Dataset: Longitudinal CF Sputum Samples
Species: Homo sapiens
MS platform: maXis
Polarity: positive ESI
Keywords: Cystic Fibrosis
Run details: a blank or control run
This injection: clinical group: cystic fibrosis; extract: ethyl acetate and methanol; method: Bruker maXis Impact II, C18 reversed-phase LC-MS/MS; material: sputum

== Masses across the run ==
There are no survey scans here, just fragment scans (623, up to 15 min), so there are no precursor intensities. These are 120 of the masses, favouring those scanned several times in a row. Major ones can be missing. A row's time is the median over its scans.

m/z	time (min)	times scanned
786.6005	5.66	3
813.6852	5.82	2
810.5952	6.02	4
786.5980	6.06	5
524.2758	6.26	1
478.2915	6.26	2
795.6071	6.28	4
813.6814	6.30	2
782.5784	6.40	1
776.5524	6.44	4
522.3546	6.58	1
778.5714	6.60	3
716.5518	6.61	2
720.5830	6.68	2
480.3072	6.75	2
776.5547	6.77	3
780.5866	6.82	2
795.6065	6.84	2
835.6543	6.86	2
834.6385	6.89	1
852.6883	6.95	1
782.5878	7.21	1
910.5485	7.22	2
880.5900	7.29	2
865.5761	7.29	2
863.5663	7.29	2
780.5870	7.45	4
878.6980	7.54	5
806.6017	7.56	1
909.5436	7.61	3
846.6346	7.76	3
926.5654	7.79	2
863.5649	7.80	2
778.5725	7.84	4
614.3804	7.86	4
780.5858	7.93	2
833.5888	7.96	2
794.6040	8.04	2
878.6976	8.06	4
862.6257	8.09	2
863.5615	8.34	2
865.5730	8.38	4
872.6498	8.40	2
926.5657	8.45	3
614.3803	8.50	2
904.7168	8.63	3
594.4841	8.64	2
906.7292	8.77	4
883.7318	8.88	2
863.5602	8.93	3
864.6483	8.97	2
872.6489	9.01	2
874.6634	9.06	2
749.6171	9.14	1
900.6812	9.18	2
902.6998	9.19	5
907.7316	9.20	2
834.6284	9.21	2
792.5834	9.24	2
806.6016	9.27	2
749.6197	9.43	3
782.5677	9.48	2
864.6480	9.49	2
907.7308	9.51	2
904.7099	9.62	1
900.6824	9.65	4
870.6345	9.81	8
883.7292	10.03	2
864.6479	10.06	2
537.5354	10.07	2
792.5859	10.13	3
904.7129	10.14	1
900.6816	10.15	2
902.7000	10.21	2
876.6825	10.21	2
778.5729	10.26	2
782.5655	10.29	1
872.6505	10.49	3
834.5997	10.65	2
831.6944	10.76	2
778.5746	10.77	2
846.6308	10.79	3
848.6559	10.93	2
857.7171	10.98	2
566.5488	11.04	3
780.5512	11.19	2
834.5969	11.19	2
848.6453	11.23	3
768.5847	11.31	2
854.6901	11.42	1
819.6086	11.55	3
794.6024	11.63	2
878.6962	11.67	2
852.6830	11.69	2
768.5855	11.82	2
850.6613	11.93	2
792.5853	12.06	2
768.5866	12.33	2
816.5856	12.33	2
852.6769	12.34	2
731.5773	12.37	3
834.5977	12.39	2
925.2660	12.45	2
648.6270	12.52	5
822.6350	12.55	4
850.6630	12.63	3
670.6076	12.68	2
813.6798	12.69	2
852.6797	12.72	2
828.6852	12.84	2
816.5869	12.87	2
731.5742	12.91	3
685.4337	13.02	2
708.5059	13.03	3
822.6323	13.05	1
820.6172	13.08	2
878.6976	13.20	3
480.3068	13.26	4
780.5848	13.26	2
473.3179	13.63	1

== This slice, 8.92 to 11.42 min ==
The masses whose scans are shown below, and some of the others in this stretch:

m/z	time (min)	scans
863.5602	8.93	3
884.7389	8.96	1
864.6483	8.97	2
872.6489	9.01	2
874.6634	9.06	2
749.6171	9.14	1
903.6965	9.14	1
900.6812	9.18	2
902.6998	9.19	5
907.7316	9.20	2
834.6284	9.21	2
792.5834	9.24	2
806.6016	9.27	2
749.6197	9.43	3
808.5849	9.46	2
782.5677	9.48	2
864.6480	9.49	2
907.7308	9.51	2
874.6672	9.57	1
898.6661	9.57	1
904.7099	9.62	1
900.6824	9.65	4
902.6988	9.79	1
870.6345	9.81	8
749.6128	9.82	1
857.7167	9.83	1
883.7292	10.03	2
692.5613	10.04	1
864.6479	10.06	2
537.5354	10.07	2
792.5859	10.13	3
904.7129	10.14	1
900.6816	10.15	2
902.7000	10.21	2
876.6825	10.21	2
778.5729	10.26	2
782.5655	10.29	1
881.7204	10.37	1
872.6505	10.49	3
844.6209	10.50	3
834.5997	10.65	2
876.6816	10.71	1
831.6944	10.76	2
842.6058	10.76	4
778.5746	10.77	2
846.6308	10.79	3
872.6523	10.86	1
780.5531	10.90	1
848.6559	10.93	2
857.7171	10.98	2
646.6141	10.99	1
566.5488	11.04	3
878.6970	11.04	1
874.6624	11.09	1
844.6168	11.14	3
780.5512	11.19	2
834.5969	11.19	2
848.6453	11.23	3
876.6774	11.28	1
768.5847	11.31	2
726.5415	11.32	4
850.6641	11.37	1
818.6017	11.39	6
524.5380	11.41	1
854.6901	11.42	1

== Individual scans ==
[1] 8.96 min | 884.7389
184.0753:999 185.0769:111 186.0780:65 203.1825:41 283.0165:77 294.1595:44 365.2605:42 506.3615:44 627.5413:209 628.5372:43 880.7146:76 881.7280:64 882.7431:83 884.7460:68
Ion C52H103NO7P+, likely [M+H]+ of C52H102NO7P; structure open. Confidence 0.88. Likely class: Glycerophospholipids.
Peak assignments:
506.3615 C26H53NO6P+
628.5372 C37H75NO4P+

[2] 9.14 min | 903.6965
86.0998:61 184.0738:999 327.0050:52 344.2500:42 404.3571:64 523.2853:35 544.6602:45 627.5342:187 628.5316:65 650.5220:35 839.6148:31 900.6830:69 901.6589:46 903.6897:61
Tentatively the lipid PC O-46:7 (C54H96NO7P, [M+H]+). What was isolated is the M+1 isotope of that ion. Confidence 0.65.

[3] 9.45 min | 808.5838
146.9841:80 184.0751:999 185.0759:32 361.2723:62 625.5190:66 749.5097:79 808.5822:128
The ion is C44H84NNaO8P+. Confidence 0.90. Likely class: Glycerophospholipids. Another ion of the same compound would help confirm this.
Peak assignments:
146.9841 C4H4O4P+
749.5097 C41H75NaO8P+
808.5822 precursor

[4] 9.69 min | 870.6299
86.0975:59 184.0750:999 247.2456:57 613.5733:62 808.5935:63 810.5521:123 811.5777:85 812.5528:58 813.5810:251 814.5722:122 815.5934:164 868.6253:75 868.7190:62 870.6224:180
Ion formula probably C52H89NO7P+. This scan alone may not settle the call. Confidence 0.64.
Peak assignments:
86.0975 C5H12N+
808.5935 C50H83NO5P+
812.5528 C48H79NO7P+
813.5810 C49H82O7P+
814.5722 C48H81NO7P+
815.5934 C49H84O7P+

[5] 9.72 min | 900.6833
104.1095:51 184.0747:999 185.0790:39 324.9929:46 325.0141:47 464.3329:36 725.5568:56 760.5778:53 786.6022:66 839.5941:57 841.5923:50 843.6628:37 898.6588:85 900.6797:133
Ion formula probably C54H95NO7P+. This scan alone may not settle the call. Confidence 0.72.

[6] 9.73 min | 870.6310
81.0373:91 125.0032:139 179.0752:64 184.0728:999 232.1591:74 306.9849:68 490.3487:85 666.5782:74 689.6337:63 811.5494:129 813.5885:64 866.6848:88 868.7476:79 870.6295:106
Ion formula probably C52H89NO7P+. This scan alone may not settle the call. Confidence 0.69.

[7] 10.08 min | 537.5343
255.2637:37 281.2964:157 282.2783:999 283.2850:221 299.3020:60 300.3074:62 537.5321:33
Tentatively N-[2-(hexadecanoylamino)ethyl]hexadecanamide, CCCCCCCCCCCCCCCC(=O)NCCNC(=O)CCCCCCCCCCCCCCC or a related isomer (C34H68N2O2, [M+H]+). Confidence 0.67. Likely class: Fatty Acyls.
Peak assignments:
281.2964 C18H37N2+
282.2783 C18H36NO+
537.5321 precursor

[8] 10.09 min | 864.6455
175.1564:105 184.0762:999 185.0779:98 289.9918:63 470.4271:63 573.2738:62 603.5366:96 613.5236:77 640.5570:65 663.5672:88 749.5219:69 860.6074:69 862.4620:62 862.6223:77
Ion C50H91NO8P+, likely [M+H]+ of C50H90NO8P; structure open. Confidence 1.00. Likely class: Glycerophospholipids.
Peak assignments:
603.5366 C39H71O4+

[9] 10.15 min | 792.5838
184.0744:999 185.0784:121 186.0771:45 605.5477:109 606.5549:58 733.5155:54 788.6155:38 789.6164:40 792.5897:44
Ion formula probably C46H83NO7P+. This scan alone may not settle the call. Confidence 0.57.
Peak assignments:
605.5477 C39H73O4+
733.5155 C43H74O7P+
792.5897 precursor

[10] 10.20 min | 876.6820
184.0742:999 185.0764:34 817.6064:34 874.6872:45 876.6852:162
Ion C52H95NO7P+, likely [M+H]+ of C52H94NO7P; structure open. Confidence 0.84.

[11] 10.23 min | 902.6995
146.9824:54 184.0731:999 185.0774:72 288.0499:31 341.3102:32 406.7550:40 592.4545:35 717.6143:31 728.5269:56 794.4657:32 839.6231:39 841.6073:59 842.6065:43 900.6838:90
Ion formula probably C54H97NO7P+. Confidence 0.67.
Peak assignments:
146.9824 C4H4O4P+

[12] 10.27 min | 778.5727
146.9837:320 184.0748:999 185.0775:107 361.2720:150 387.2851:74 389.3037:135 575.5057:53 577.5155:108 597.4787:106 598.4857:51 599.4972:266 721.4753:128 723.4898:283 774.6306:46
Ion C45H81NO7P+, likely [M+H]+ of C45H80NO7P; structure open. Confidence 0.73.
Peak assignments:
146.9837 C4H4O4P+
361.2720 C23H37O3+
387.2851 C25H39O3+
389.3037 C25H41O3+
575.5057 C37H67O4+
577.5155 C37H69O4+

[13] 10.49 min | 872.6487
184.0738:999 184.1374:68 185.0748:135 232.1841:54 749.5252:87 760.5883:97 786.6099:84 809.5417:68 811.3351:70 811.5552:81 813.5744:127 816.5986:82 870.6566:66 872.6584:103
Ion formula probably C52H91NO7P+. This scan alone may not settle the call. Confidence 0.70.
Peak assignments:
786.6099 C48H85NO5P+
813.5744 C49H82O7P+

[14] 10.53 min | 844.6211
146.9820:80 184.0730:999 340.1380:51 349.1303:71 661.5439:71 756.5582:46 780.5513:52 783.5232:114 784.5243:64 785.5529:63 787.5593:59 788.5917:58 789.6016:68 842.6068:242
Ion formula probably C48H88NNaO7P+. Confidence 0.52.
Peak assignments:
146.9820 C2H5NaO4P+
787.5593 C45H81NaO7P+

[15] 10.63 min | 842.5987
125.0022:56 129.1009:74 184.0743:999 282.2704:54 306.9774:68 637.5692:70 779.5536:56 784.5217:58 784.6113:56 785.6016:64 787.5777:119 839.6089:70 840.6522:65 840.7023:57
Ion formula probably C48H86NNaO7P+. Another ion of the same compound would help confirm this. Confidence 0.73.
Peak assignments:
784.5217 C44H76NNaO7P+

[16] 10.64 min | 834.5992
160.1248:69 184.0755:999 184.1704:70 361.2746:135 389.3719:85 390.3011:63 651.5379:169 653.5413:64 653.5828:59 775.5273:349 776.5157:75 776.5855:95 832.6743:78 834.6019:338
Probably PC 40:6, C48H84NO8P, as [M+H]+. Confidence 0.74.
Peak assignments:
184.1704 C11H22NO+
361.2746 C23H37O3+
390.3011 C24H40NO3+
651.5379 C43H71O4+
775.5273 C45H76O8P+
776.5157 C44H75NO8P+
834.6019 precursor

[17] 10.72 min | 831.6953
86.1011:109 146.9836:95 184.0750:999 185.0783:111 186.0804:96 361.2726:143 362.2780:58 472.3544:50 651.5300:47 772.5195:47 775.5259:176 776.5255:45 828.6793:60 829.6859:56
Ion formula probably C47H96N2O7P+. Confidence 0.69.
Peak assignments:
146.9836 C4H4O4P+
472.3544 C26H51NO4P+
651.5300 C36H76O7P+

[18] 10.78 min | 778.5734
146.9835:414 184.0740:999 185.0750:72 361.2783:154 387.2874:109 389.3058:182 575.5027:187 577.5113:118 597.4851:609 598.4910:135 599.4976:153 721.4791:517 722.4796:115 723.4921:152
Ion formula probably C43H82NNaO7P+. Confidence 0.72. Likely class: Glycerophospholipids. This scan alone may not settle the call.
Peak assignments:
146.9835 C4H4O4P+
389.3058 C25H41O3+

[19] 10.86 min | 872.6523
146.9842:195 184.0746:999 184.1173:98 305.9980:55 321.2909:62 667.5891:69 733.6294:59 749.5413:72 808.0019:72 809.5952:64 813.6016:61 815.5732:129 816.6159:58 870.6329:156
Ion formula probably C50H92NNaO7P+. Another ion of the same compound would help confirm this. Confidence 0.83.
Peak assignments:
146.9842 C4H4O4P+
816.6159 C47H88NNaO6P+

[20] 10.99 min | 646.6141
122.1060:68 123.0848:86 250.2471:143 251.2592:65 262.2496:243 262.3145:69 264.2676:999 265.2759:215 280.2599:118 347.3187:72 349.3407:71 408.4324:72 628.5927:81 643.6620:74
Ion C42H80NO3+, likely [M+H]+ of C42H79NO3; structure open. Confidence 0.74.
Peak assignments:
264.2676 C18H34N+

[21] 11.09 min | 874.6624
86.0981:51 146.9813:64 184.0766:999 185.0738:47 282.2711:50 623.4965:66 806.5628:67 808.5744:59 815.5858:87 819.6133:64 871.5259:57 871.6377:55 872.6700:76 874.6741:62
Tentatively the lipid PC O-44:7 (C52H92NO7P, [M+H]+). This scan alone may not settle the call. Confidence 0.61.
Peak assignments:
815.5858 C49H84O7P+

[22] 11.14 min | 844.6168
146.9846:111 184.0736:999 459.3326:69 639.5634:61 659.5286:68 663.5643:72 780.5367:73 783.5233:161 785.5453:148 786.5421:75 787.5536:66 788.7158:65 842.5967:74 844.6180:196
Ion formula probably C48H88NNaO7P+. Confidence 0.52.
Peak assignments:
146.9846 C4H4O4P+
785.5453 C45H79NaO7P+
786.5421 C44H78NNaO7P+
787.5536 C45H81NaO7P+
844.6180 precursor

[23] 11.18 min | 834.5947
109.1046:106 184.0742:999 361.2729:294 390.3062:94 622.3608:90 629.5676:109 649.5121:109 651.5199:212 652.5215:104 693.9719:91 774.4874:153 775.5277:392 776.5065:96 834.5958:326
Probably PC 40:6, C48H84NO8P, as [M+H]+. Confidence 0.74.
Peak assignments:
361.2729 C23H37O3+
775.5277 C45H76O8P+
834.5958 precursor

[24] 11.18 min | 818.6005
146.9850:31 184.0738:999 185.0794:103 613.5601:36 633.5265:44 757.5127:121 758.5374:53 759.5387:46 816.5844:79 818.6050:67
Tentatively the lipid PC O-40:7 (C48H84NO7P, [M+H]+). This scan alone may not settle the call. Confidence 0.56.
Peak assignments:
633.5265 C43H69O3+
818.6050 precursor

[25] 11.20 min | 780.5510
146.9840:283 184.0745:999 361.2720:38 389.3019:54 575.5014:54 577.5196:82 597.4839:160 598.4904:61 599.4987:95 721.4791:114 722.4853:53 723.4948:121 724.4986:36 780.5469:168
Ion formula probably C42H80NNaO8P+. Confidence 0.62. Likely class: Glycerophospholipids.
Peak assignments:
146.9840 C4H4O4P+
721.4791 C39H71NaO8P+
723.4948 C39H73NaO8P+
780.5469 precursor

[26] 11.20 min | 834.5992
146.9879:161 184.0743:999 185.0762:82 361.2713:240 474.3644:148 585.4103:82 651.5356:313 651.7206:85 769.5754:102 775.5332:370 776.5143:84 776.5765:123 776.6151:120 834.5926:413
Probably PC 40:6, C48H84NO8P, as [M+H]+. Confidence 0.74.
Peak assignments:
361.2713 C23H37O3+
769.5754 C44H82O8P+
776.5143 C44H75NO8P+
834.5926 precursor

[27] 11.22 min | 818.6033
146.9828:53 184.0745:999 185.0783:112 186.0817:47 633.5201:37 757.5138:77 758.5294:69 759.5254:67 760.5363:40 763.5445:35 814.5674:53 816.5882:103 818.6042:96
Tentatively the lipid PC O-40:7 (C48H84NO7P, [M+H]+). This scan alone may not settle the call. Confidence 0.68.
Peak assignments:
146.9828 C4H4O4P+
759.5254 C45H76O7P+
818.6042 precursor

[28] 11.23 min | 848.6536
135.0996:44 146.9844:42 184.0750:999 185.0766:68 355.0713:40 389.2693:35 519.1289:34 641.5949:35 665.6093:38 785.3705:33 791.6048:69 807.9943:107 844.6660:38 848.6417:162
Tentatively the lipid PC O-42:6 (C50H90NO7P, [M+H]+). Confidence 0.57.
Peak assignments:
146.9844 C4H4O4P+
848.6417 precursor

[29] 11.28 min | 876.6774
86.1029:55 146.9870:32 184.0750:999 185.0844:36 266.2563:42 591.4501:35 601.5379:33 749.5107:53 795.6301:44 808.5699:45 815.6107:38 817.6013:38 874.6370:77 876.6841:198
Tentatively the lipid PC O-44:6 (C52H94NO7P, [M+H]+). Confidence 0.69.
Peak assignments:
795.6301 C47H88O7P+
876.6841 precursor

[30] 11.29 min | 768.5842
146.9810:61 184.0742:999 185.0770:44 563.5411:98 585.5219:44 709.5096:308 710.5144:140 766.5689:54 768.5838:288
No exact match. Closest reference: PC 36:1 ([M+Na]+ 810.5983), shifted by -42.0106 (-C2H2O). So [M+Na]+ of C42H84NO7P. The link is tentative.
Peak assignments:
146.9810 C2H5NaO4P+
709.5096 C39H75NaO7P+
768.5838 precursor

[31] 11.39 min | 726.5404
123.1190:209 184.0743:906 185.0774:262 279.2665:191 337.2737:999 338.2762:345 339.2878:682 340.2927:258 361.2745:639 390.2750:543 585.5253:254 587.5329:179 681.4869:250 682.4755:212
Ion formula probably C41H77NO7P+. Confidence 0.79. Likely class: Glycerophospholipids.
Peak assignments:
279.2665 C19H35O+
337.2737 C21H37O3+
339.2878 C21H39O3+
361.2745 C23H37O3+
585.5253 C39H69O3+
681.4869 C39H70O7P+
682.4755 C38H69NO7P+

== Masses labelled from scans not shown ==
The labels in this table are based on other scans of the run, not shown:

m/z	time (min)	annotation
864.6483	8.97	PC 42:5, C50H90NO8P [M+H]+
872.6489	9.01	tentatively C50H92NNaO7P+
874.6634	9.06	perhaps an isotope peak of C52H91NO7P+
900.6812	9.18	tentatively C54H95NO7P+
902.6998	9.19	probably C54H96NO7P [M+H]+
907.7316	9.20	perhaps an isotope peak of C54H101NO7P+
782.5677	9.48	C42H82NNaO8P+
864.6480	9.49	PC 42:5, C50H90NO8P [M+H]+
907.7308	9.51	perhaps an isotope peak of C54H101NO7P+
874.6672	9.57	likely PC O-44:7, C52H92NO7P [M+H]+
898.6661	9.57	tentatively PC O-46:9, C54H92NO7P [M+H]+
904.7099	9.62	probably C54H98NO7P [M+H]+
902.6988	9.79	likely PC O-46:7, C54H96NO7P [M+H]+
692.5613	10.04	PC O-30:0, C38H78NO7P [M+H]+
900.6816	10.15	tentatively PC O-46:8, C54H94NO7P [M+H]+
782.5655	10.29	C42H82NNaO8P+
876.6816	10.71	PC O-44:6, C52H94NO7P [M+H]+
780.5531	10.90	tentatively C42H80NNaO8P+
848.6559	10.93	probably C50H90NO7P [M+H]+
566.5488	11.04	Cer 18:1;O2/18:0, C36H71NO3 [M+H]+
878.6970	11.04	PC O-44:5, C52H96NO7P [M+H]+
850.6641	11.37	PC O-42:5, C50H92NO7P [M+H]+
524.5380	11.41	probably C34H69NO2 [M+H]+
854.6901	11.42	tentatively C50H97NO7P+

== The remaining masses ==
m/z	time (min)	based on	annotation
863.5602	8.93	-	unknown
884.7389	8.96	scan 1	probably C52H102NO7P [M+H]+
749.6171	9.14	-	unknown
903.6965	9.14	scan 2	perhaps an isotope peak of C54H97NO7P+
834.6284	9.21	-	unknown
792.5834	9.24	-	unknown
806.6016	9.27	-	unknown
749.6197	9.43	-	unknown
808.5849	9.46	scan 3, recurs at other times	probably C44H84NNaO8P+ (perhaps background, or a peak's tail)
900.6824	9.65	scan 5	tentatively C54H95NO7P+
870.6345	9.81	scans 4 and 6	tentatively C52H89NO7P+
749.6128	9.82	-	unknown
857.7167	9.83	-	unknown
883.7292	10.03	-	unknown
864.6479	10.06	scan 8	probably C50H90NO8P [M+H]+
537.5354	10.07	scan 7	tentatively N-[2-(hexadecanoylamino)ethyl]hexadecanamide or an isomer, C34H68N2O2 [M+H]+, usually a lab contaminant
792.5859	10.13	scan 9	tentatively C46H83NO7P+
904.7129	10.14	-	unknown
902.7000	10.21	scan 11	tentatively C54H97NO7P+
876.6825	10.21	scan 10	probably C52H94NO7P [M+H]+
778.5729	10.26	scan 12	probably C45H80NO7P [M+H]+
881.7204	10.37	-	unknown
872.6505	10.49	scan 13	tentatively C52H91NO7P+
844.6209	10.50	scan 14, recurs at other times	tentatively C48H88NNaO7P+ (perhaps background, or a peak's tail)
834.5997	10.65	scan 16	likely PC 40:6, C48H84NO8P [M+H]+
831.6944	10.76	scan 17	tentatively C47H96N2O7P+
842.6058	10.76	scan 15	tentatively C48H86NNaO7P+
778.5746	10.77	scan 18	tentatively C43H82NNaO7P+
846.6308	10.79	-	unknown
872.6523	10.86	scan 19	tentatively C50H92NNaO7P+
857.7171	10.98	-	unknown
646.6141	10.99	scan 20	probably C42H79NO3 [M+H]+
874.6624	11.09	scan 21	tentatively PC O-44:7, C52H92NO7P [M+H]+
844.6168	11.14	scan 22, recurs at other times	tentatively C48H88NNaO7P+ (perhaps background, or a peak's tail)
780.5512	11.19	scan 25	tentatively C42H80NNaO8P+
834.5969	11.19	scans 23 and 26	likely PC 40:6, C48H84NO8P [M+H]+
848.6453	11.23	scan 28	tentatively PC O-42:6, C50H90NO7P [M+H]+
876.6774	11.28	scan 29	tentatively PC O-44:6, C52H94NO7P [M+H]+
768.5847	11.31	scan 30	probably C42H84NO7P [M+Na]+
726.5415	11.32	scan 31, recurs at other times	tentatively C41H77NO7P+ (perhaps background, or a peak's tail)
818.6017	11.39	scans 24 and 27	tentatively PC O-40:7, C48H84NO7P [M+H]+